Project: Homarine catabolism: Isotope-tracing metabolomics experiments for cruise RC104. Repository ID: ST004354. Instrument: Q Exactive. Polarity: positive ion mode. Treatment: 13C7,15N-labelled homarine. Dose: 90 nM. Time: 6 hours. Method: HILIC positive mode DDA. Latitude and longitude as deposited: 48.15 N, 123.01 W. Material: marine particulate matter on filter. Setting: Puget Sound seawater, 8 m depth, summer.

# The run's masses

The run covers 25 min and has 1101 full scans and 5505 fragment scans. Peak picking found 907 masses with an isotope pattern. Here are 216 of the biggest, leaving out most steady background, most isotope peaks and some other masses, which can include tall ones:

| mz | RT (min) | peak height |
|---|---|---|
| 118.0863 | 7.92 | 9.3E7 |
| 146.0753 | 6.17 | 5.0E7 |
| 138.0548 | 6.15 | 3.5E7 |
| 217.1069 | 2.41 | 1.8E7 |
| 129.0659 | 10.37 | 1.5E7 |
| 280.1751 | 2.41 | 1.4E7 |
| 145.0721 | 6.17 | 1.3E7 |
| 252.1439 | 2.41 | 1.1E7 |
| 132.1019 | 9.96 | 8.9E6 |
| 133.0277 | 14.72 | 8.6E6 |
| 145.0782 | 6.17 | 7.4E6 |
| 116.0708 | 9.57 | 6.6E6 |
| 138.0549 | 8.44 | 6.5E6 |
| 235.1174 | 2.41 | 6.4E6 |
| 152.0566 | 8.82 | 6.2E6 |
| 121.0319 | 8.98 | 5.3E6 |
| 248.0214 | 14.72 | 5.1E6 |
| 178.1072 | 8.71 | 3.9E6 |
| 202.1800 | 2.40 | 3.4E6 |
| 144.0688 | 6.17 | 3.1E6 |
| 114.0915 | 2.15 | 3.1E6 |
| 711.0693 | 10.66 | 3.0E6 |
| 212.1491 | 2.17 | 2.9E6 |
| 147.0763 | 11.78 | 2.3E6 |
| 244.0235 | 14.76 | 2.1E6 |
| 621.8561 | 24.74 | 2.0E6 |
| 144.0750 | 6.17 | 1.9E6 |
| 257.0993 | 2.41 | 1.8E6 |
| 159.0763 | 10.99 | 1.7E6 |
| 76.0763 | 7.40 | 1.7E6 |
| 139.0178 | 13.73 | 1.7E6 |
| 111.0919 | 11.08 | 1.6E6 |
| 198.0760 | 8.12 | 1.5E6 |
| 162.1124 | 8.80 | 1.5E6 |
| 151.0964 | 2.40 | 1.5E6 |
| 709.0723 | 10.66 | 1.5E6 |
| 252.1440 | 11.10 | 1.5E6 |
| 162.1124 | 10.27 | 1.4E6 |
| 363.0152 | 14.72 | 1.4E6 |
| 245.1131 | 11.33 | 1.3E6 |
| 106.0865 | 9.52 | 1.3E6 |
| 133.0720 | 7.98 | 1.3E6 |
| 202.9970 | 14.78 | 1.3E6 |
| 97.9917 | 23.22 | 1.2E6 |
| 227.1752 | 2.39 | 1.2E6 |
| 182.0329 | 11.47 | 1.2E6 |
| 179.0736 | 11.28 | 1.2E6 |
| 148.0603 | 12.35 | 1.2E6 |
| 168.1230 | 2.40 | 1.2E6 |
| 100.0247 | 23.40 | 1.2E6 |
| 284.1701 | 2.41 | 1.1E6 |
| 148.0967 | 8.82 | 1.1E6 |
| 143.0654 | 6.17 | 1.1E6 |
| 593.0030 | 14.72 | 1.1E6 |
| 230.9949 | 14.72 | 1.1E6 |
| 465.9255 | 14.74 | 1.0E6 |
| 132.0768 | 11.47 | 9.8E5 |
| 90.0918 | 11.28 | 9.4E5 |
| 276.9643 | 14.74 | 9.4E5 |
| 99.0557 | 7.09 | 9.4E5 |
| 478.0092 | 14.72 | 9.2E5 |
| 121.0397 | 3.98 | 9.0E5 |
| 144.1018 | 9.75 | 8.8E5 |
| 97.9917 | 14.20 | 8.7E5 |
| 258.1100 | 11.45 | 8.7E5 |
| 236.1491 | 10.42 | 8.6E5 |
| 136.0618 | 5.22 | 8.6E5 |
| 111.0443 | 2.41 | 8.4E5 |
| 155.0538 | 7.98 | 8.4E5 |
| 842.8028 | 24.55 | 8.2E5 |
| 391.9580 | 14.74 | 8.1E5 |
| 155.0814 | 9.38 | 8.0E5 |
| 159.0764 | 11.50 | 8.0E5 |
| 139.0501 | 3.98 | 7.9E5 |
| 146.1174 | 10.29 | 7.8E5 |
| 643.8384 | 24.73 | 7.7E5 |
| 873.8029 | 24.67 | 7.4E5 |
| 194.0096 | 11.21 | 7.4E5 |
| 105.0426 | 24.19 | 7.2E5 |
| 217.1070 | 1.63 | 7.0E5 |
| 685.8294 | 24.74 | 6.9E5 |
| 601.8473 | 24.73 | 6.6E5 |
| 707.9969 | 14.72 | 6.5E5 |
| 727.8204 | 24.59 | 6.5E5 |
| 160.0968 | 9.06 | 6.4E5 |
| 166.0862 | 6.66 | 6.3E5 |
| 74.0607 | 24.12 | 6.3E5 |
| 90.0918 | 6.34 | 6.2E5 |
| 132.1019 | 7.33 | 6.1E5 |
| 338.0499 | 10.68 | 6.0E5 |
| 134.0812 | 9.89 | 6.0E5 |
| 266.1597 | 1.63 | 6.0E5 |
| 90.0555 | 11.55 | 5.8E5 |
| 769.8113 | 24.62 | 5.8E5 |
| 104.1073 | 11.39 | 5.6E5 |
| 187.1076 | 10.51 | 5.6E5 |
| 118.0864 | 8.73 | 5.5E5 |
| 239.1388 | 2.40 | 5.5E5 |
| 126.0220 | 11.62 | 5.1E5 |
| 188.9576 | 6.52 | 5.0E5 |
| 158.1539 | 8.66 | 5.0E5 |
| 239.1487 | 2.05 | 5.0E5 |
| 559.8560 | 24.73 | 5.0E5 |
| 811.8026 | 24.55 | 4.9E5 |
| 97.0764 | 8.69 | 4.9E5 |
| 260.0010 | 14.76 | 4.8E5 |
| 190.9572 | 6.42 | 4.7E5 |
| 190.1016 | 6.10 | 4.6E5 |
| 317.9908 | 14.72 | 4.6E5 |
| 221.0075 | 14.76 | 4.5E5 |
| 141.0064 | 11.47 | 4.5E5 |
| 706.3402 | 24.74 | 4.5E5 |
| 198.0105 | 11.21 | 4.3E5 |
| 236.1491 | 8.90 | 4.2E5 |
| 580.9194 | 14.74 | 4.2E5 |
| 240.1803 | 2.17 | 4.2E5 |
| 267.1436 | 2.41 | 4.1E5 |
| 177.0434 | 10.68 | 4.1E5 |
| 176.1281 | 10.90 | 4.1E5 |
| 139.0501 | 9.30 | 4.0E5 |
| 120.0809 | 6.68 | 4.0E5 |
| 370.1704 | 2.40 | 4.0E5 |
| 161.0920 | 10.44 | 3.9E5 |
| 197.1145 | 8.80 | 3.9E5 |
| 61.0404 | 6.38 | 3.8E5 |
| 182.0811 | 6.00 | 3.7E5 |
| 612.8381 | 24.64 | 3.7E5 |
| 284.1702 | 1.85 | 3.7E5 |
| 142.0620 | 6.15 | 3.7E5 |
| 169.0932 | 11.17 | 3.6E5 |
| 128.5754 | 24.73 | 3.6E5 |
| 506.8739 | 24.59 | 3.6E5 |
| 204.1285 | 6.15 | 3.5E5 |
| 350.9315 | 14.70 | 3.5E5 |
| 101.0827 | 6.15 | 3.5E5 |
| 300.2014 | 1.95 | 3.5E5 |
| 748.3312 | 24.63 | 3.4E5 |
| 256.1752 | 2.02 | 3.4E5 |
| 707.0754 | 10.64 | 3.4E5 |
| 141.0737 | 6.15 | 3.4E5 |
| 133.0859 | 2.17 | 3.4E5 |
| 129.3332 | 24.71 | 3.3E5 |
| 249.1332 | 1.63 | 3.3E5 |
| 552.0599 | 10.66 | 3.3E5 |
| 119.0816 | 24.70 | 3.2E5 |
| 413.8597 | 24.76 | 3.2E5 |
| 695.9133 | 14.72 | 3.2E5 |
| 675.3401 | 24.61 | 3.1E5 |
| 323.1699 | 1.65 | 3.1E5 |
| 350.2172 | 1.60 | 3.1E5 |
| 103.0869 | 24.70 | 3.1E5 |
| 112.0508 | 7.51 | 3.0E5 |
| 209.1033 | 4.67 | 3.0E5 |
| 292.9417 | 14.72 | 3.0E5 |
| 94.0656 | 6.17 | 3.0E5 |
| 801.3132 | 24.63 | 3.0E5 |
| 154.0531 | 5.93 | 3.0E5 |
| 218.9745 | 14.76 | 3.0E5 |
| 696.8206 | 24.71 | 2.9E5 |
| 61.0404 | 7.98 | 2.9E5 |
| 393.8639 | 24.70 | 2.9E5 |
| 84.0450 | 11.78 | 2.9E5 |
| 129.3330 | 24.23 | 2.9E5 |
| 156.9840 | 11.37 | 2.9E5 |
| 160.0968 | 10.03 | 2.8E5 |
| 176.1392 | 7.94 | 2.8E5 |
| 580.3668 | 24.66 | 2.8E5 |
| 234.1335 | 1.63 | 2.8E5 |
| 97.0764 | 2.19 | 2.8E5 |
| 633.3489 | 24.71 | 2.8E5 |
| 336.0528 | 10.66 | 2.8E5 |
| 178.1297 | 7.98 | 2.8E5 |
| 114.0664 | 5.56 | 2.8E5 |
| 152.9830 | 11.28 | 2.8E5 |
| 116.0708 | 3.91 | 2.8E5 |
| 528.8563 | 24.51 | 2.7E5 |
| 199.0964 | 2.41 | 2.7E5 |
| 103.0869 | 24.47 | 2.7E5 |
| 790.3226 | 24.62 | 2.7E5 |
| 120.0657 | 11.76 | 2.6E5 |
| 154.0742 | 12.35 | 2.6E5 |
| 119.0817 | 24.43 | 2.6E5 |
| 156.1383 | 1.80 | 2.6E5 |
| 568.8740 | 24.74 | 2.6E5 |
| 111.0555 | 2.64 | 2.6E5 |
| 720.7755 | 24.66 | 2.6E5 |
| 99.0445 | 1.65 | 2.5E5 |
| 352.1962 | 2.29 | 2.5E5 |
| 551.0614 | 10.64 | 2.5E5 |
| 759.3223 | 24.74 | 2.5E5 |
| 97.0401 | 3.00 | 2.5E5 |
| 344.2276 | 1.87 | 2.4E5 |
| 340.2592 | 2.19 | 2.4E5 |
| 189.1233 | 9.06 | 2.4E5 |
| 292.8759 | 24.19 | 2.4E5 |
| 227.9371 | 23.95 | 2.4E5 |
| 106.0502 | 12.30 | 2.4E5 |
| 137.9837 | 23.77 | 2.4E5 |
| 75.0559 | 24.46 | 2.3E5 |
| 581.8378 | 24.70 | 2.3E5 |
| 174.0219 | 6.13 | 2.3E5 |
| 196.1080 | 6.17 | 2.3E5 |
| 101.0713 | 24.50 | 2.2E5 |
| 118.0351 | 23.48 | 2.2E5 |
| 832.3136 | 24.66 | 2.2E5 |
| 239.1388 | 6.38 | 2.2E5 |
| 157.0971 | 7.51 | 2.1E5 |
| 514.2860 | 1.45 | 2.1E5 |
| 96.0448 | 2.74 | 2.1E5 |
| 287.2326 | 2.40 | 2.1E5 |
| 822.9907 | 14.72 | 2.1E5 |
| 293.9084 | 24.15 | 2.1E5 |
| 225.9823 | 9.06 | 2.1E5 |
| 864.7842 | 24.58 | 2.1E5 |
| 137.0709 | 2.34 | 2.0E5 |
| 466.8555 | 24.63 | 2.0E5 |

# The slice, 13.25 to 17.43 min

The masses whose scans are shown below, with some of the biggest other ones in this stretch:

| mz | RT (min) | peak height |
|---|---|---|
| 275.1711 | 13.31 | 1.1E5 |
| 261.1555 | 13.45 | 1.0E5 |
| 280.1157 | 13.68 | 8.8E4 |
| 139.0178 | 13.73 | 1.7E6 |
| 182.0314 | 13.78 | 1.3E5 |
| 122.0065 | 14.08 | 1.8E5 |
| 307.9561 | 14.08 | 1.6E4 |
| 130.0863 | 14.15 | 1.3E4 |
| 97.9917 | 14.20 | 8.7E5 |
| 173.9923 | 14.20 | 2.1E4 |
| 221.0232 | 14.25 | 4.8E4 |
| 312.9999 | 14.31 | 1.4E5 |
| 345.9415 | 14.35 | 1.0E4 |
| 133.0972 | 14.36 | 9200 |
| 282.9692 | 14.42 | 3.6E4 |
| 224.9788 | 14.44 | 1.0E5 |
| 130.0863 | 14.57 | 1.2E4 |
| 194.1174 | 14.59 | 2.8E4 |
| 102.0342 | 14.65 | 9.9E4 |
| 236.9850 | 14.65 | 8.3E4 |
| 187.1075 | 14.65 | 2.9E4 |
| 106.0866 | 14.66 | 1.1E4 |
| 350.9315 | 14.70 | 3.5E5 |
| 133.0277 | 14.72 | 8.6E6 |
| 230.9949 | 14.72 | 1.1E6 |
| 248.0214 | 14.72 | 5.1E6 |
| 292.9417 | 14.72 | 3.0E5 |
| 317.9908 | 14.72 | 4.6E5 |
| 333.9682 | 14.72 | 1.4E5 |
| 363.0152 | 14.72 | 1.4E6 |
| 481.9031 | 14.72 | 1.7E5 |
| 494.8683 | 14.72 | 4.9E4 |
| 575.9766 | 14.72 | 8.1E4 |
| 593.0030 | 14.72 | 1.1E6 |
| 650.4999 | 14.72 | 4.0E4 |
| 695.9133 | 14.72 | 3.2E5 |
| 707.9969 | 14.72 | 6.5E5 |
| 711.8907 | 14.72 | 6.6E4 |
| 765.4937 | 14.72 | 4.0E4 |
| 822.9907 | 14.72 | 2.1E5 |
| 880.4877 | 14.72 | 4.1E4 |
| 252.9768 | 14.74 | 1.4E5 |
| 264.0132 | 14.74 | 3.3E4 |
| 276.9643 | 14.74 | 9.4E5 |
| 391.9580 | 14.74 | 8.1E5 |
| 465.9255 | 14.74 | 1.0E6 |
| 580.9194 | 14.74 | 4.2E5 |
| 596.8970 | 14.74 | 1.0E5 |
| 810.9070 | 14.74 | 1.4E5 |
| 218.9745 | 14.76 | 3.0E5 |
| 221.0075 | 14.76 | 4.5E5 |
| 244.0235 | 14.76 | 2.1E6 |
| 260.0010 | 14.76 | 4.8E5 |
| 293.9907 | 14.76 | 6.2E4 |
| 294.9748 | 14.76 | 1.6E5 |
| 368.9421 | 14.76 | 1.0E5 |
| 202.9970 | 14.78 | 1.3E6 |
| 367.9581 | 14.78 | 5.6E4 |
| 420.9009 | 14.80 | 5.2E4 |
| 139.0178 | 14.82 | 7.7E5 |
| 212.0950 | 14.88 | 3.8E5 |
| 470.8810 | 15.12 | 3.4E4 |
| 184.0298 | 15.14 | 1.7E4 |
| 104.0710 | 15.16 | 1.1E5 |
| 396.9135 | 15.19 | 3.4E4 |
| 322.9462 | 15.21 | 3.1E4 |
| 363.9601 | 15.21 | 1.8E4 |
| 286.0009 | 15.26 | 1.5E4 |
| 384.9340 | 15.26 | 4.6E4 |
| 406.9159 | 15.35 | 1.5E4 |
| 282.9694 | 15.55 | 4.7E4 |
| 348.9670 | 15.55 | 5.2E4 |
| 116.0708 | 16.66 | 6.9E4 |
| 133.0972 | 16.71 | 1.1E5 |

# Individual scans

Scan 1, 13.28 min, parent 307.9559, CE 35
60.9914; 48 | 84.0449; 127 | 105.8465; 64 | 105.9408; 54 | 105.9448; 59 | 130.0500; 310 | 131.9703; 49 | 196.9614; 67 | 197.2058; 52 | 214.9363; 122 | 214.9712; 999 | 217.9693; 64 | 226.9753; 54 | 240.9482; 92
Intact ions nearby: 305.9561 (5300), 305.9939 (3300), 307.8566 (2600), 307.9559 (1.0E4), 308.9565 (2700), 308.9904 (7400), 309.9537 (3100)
Likely inorganic or metal-containing ion.

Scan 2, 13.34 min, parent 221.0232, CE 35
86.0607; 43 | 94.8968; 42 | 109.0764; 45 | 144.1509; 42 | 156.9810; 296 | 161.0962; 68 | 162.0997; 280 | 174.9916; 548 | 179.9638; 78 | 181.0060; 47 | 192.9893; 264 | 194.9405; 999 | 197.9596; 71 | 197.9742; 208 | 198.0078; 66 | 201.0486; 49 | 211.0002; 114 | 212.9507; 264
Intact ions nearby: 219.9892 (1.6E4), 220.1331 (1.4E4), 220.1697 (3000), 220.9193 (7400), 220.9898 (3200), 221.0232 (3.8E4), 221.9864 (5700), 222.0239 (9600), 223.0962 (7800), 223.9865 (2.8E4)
Likely inorganic or metal-containing ion.

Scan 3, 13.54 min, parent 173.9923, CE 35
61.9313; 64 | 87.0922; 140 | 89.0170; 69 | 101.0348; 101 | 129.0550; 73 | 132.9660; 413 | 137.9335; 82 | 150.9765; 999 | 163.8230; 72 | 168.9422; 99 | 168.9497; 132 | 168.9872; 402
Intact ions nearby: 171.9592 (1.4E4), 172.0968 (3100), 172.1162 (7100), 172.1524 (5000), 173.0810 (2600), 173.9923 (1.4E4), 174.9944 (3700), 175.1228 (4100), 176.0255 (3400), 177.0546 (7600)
Likely inorganic or metal-containing ion.

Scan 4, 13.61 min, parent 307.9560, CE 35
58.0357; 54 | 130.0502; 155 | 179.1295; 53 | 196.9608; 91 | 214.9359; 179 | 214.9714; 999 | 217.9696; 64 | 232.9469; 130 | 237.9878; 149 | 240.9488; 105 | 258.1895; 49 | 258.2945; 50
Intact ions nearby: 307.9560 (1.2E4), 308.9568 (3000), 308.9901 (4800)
Likely inorganic or metal-containing ion.

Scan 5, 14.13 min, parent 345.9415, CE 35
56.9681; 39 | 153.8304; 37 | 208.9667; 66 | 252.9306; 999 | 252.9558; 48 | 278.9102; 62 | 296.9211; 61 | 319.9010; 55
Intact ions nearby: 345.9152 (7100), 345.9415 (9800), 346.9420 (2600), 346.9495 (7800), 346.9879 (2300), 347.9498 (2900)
Likely inorganic or metal-containing ion.

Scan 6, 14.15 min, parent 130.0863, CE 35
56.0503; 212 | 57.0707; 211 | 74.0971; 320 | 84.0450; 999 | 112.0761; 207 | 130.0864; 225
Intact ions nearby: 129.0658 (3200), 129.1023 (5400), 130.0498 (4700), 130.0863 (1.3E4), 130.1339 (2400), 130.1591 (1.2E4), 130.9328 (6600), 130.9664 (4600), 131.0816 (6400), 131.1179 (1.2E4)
Ion C6H12NO2+, likely [M+H]+ of C6H11NO2; structure open. The spectrum may be mixed.
Peak assignments:
56.0503 C3H6N+ (loss of C3H6O2)
57.0707 C4H9+ (loss of C2H3NO2)
74.0971 C4H12N+ (loss of C2O2)
84.0450 C4H6NO+ (loss of C2H6O)
112.0761 C6H10NO+ (loss of H2O)
130.0864 C6H12NO2+ precursor

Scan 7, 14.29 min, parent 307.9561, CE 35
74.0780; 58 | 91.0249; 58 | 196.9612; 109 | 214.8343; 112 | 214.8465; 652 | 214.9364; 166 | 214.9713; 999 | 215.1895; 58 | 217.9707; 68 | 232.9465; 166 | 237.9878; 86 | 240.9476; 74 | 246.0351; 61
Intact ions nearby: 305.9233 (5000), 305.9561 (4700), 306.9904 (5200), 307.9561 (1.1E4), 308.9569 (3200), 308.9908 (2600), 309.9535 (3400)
Likely inorganic or metal-containing ion.

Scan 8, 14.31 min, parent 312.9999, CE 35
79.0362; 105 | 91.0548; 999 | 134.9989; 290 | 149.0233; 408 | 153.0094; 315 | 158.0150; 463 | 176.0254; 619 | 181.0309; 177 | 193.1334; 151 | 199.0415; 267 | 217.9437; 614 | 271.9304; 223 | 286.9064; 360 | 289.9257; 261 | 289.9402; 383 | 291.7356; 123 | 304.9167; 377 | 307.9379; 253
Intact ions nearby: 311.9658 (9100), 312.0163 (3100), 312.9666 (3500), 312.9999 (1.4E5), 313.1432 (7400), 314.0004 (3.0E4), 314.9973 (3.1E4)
Fragments with one fitting formula: 149.0233 C8H5O3+, 91.0548 C7H7+. Commonly read as 149.0233 (phthalate), 91.0548 (benzyl or tropylium), though other structures fit.

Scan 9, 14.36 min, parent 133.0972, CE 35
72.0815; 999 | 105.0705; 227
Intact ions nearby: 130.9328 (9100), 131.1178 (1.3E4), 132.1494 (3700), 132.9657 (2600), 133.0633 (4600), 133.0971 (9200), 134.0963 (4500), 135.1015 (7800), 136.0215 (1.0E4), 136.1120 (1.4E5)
Ion C5H13N2O2+, likely [M+H]+ of C5H12N2O2; structure open.
Peak assignments:
72.0815 C4H10N+ (loss of CH3NO2)

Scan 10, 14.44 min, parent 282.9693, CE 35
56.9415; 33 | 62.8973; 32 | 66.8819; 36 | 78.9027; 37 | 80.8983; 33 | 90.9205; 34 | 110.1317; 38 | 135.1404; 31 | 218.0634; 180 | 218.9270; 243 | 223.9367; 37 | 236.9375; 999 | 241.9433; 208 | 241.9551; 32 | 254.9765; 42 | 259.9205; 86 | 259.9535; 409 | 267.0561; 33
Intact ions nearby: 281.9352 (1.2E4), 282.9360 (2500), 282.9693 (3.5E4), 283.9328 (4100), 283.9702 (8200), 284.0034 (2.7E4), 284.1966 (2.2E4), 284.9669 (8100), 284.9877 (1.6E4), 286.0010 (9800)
Likely inorganic or metal-containing ion.

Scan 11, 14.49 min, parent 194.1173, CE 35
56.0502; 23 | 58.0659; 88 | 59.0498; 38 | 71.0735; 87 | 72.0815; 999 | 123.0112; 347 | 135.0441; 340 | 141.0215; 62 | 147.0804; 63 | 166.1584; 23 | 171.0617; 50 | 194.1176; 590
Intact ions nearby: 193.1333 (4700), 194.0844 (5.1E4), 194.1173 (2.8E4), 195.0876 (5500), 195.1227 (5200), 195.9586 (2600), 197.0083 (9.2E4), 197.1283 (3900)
Ion C11H16NO2+, likely [M+H]+ of C11H15NO2; structure open. The spectrum may be mixed.
Structure candidates for C11H15NO2 [M+H]+, most likely first:
3,4-Methylenedioxy-N-methylamphetamine (MDMA), CNC(C)Cc1ccc2c(c1)OCO2, p=5%
1,3-Benzodioxolylbutanamine, CCC(N)Cc1ccc2c(c1)OCO2, p=5%
other, p=90%
Peak assignments:
58.0659 C3H8N+ (loss of C8H8O2)
72.0815 C4H10N+ (loss of C7H6O2)
135.0441 C8H7O2+ (loss of C3H9N)
147.0804 C10H11O+ (loss of CH5NO)
194.1176 C11H16NO2+ precursor

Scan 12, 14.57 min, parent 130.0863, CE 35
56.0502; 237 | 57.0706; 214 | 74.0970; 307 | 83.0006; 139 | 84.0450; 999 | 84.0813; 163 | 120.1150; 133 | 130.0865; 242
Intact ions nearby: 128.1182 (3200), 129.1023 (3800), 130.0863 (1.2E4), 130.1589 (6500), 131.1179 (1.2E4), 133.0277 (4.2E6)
Ion C6H12NO2+, likely [M+H]+ of C6H11NO2; structure open. Likely class: Carboxylic acids and derivatives.
Structure candidates for C6H11NO2 [M+H]+, most likely first:
Pipecolic acid, O=C(O)C1CCCCN1, p=31%
other, p=69%
Peak assignments:
56.0502 C3H6N+ (loss of C3H6O2)
57.0706 C4H9+ (loss of C2H3NO2)
74.0970 C4H12N+ (loss of C2O2)
84.0450 C4H6NO+ (loss of C2H6O)
84.0813 C5H10N+ (loss of CH2O2)
130.0865 C6H12NO2+ precursor

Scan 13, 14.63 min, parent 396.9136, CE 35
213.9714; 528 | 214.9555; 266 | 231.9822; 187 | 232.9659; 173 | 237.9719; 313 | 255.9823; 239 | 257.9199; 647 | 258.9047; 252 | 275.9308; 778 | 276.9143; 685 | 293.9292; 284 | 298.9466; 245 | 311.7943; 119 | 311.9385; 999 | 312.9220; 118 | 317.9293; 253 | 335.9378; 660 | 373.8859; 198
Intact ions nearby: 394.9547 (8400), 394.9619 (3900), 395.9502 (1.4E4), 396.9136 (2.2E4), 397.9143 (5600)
Likely inorganic or metal-containing ion.

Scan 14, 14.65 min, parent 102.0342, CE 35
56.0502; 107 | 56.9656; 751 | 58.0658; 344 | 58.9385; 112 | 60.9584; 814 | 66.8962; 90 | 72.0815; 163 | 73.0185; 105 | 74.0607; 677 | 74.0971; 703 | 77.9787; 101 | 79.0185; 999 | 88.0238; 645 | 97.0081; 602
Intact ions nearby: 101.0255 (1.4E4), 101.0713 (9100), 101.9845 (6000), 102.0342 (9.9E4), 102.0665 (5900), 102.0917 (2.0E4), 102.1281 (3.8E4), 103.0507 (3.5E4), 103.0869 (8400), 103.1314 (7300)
No confident match or formula.

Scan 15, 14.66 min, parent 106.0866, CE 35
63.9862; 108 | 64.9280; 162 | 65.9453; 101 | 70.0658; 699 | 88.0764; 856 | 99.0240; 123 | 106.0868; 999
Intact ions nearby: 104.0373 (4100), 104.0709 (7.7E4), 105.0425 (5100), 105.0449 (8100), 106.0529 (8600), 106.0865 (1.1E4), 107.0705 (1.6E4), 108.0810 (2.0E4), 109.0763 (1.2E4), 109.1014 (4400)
Likely Diethanolamine, OCCNCCO or a close isomer (C4H11NO2, [M+H]+). Likely class: Organonitrogen compounds.
Structure candidates for C4H11NO2 [M+H]+, most likely first:
Diethanolamine, OCCNCCO, p=43%
other, p=57%
Peak assignments:
70.0658 C4H8N+ (loss of 2 H2O)
88.0764 C4H10NO+ (loss of H2O)
106.0868 C4H12NO2+ precursor

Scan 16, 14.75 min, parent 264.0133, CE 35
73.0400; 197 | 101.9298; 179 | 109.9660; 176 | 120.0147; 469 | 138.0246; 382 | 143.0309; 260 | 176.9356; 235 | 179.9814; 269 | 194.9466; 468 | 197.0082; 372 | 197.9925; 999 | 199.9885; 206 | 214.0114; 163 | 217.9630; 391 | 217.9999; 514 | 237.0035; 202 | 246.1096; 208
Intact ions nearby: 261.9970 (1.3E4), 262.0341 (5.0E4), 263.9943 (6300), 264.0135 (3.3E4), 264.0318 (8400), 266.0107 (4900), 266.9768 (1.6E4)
Neutral losses: HCN to 237.0035. Fragments with one fitting formula: 73.0400 C2H5N2O+.

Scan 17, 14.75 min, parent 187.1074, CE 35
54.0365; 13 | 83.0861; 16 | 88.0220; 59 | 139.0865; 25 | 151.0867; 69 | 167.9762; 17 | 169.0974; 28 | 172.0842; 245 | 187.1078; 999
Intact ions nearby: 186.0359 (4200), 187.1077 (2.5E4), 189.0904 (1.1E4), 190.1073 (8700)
Ion formula probably C8H15N2O3+.
Structure candidates for C8H14N2O3 [M+H]+, most likely first:
COC1=C(N)CC(O)(CO)CC1=N, p=29%
CN=C1CC(O)(CO)CC(N)=C1O (in silico), p=5%
other, p=66%
Peak assignments:
83.0861 C6H11+ (loss of C2H4N2O3)
139.0865 C7H11N2O+ (loss of CH4O2)
151.0867 C8H11N2O+ (loss of 2 H2O)
169.0974 C8H13N2O2+ (loss of H2O)
187.1078 C8H15N2O3+ precursor

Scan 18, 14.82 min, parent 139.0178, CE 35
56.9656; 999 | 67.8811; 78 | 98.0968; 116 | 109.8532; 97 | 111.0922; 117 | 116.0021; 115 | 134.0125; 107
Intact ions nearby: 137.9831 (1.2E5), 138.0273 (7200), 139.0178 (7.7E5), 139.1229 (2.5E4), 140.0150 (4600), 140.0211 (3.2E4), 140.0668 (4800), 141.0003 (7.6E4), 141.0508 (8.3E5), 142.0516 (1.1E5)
Likely calcium adduct ion: CaC4H7N2O+.

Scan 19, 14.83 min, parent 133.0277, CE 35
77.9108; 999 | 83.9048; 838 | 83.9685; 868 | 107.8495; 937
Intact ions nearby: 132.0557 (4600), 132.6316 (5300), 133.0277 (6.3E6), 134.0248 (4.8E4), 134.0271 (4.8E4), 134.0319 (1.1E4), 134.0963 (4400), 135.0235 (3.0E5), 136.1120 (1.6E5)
Likely inorganic or metal-containing ion.

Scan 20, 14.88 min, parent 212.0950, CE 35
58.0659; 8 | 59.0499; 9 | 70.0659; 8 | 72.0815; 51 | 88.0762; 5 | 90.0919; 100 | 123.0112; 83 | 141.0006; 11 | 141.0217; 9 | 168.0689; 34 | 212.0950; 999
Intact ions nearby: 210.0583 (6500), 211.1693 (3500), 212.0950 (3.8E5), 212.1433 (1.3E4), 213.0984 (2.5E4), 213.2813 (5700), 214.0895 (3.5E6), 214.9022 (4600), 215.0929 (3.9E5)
The ion is C7H18NO4S+. Likely class: Organic sulfonic acids and derivatives.
Peak assignments:
58.0659 C3H8N+ (loss of C4H10O4S)
59.0499 C3H7O+ (loss of C4H11NO3S)
70.0659 C4H8N+
72.0815 C4H10N+ (loss of C3H8O4S)
88.0762 C4H10NO+ (loss of C3H8O3S)
90.0919 C4H12NO+ (loss of C3H6O3S)
123.0112 C3H7O3S+ (loss of C4H11NO)
141.0217 C3H9O4S+ (loss of C4H9N)
168.0689 C5H14NO3S+ (loss of C2H4O)
212.0950 C7H18NO4S+ precursor

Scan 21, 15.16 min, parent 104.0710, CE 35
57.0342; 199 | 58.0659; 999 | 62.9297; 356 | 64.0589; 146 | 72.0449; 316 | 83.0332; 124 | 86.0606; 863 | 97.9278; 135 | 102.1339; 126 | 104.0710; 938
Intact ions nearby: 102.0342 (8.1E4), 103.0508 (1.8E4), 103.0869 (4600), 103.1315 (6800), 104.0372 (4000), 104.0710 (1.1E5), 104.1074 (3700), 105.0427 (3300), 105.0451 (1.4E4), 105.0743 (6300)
Ion C4H10NO2+, likely [M+H]+ of C4H9NO2; structure open. Likely class: Carboxylic acids and derivatives.
Structure candidates for C4H9NO2 [M+H]+, most likely first:
3-aminoisobutanoic acid, CC(CN)C(=O)O, p=45%
other, p=55%
Peak assignments:
57.0342 C3H5O+ (loss of CH5NO)
58.0659 C3H8N+ (loss of CH2O2)
72.0449 C3H6NO+ (loss of CH4O)
86.0606 C4H8NO+ (loss of H2O)
104.0710 C4H10NO2+ precursor

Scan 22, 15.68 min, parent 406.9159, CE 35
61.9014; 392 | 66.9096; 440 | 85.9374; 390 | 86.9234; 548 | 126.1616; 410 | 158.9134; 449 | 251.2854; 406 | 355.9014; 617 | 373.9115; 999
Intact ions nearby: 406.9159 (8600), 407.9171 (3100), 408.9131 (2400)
Likely inorganic or metal-containing ion.

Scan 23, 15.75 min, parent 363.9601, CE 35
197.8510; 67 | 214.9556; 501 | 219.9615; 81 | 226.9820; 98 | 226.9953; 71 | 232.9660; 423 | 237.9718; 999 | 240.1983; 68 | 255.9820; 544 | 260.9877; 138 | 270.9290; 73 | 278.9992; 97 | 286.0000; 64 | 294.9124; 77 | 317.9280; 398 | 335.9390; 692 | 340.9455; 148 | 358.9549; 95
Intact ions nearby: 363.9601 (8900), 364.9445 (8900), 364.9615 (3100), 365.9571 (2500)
Likely inorganic or metal-containing ion.

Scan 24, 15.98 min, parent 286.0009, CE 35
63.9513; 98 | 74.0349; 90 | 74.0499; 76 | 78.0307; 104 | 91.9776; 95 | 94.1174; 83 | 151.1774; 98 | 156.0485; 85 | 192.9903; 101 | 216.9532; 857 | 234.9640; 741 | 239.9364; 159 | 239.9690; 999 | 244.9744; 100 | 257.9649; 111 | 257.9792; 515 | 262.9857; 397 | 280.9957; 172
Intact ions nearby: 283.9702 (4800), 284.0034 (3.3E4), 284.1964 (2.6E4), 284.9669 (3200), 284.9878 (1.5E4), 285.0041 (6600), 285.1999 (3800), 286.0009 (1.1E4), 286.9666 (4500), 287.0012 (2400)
Likely inorganic or metal-containing ion.

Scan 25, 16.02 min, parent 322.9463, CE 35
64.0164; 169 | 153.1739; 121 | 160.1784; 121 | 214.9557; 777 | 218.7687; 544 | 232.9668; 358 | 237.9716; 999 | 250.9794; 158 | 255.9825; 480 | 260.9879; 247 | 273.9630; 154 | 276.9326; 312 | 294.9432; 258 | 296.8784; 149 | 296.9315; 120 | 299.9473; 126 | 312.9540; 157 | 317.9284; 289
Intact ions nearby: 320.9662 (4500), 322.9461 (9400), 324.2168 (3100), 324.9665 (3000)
Likely inorganic or metal-containing ion.

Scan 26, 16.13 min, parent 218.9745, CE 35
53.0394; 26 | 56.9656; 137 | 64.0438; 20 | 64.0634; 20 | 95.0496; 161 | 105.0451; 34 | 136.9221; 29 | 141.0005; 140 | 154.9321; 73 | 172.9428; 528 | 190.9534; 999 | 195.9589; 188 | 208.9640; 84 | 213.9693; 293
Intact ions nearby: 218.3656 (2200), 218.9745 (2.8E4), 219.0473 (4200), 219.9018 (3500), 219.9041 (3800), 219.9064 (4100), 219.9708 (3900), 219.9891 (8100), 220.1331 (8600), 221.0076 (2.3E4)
Likely inorganic or metal-containing ion.

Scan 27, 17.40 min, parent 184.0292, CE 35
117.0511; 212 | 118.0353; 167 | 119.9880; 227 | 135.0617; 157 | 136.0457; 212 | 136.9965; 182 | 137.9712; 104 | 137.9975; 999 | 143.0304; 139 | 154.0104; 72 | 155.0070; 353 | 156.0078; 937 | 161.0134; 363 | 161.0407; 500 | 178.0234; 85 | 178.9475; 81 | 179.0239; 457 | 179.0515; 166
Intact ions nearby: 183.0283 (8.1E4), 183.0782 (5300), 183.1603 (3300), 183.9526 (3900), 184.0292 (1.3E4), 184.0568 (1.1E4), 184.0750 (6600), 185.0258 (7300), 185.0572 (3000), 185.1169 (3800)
Likely iron adduct ion: FeC6H12N2O+. The spectrum may be mixed.

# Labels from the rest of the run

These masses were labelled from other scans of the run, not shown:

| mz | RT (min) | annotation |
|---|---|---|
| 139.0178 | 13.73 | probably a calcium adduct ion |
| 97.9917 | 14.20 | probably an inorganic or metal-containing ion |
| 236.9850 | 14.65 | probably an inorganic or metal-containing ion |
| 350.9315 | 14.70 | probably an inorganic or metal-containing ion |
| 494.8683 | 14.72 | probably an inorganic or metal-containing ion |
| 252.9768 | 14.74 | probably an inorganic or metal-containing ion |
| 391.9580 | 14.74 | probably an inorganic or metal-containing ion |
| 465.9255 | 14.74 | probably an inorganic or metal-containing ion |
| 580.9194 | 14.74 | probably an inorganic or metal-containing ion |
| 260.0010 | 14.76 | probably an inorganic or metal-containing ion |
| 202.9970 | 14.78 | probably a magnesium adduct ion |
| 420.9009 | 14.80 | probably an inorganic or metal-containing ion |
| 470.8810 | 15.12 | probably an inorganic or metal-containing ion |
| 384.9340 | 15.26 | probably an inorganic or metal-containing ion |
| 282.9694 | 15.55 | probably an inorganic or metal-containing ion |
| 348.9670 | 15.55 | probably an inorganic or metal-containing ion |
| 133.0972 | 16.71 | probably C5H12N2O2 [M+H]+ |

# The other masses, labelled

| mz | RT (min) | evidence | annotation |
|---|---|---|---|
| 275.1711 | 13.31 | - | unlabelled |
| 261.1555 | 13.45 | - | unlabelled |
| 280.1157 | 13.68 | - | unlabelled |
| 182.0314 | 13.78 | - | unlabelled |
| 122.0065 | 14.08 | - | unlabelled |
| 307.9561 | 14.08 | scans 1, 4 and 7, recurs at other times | probably an inorganic or metal-containing ion (perhaps background, or a peak's tail) |
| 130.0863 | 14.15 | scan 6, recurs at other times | probably C6H11NO2 [M+H]+ (the spectrum may be mixed) (perhaps background, or a peak's tail) |
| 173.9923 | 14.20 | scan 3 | probably an inorganic or metal-containing ion |
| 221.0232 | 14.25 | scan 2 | probably an inorganic or metal-containing ion |
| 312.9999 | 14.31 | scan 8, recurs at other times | unlabelled (perhaps background, or a peak's tail) |
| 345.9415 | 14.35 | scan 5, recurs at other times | probably an inorganic or metal-containing ion (perhaps background, or a peak's tail) |
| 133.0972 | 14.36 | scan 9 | probably C5H12N2O2 [M+H]+ |
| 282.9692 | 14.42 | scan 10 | probably an inorganic or metal-containing ion |
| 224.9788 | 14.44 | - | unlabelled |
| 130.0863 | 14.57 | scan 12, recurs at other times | probably C6H11NO2 [M+H]+ (perhaps background, or a peak's tail) |
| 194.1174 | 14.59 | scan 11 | probably C11H15NO2 [M+H]+ (the spectrum may be mixed) |
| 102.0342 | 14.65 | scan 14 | unlabelled |
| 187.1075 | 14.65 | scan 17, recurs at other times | tentatively C8H15N2O3+ (perhaps background, or a peak's tail) |
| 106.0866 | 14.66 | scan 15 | likely Diethanolamine or an isomer, C4H11NO2 [M+H]+, usually a lab contaminant |
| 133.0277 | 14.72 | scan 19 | probably an inorganic or metal-containing ion |
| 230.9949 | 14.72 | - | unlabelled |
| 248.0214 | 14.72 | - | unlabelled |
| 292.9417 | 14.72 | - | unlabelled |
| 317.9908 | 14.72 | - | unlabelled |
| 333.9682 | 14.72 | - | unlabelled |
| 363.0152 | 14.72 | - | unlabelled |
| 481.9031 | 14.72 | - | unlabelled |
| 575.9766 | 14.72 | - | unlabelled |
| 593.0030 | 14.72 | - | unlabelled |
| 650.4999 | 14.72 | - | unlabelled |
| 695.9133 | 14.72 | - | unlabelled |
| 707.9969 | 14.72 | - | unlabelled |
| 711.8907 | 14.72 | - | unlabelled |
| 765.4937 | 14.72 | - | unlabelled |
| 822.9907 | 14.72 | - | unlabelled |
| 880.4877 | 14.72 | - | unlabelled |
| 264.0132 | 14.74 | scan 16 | unlabelled |
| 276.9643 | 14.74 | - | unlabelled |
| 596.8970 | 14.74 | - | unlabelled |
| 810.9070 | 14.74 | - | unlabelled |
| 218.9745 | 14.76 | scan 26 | probably an inorganic or metal-containing ion |
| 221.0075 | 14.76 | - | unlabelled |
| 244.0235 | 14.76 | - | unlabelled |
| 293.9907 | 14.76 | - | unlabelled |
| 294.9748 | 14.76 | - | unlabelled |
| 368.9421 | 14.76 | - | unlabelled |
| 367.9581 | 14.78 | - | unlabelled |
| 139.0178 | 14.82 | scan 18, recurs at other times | probably a calcium adduct ion (perhaps background, or a peak's tail) |
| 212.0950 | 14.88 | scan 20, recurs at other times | C7H18NO4S+ (perhaps background, or a peak's tail) |
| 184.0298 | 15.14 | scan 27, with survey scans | probably an isotope peak of 182.0314 |
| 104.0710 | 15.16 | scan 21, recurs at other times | probably C4H9NO2 [M+H]+ (perhaps background, or a peak's tail) |
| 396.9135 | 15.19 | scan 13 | probably an inorganic or metal-containing ion |
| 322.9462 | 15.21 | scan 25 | probably an inorganic or metal-containing ion |
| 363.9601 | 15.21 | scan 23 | probably an inorganic or metal-containing ion |
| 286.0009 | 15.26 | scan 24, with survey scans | probably an isotope peak of 284.0034 |
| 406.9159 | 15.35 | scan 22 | probably an inorganic or metal-containing ion |
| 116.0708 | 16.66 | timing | probably [M+H-NH3]+ of the molecule that gives 133.0972 (C5H12N2O2) |

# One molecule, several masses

- At 16.71 min, 2 masses probably come from one molecule, C5H12N2O2: 133.0972 [M+H]+ and 116.0708 [M+H-NH3]+.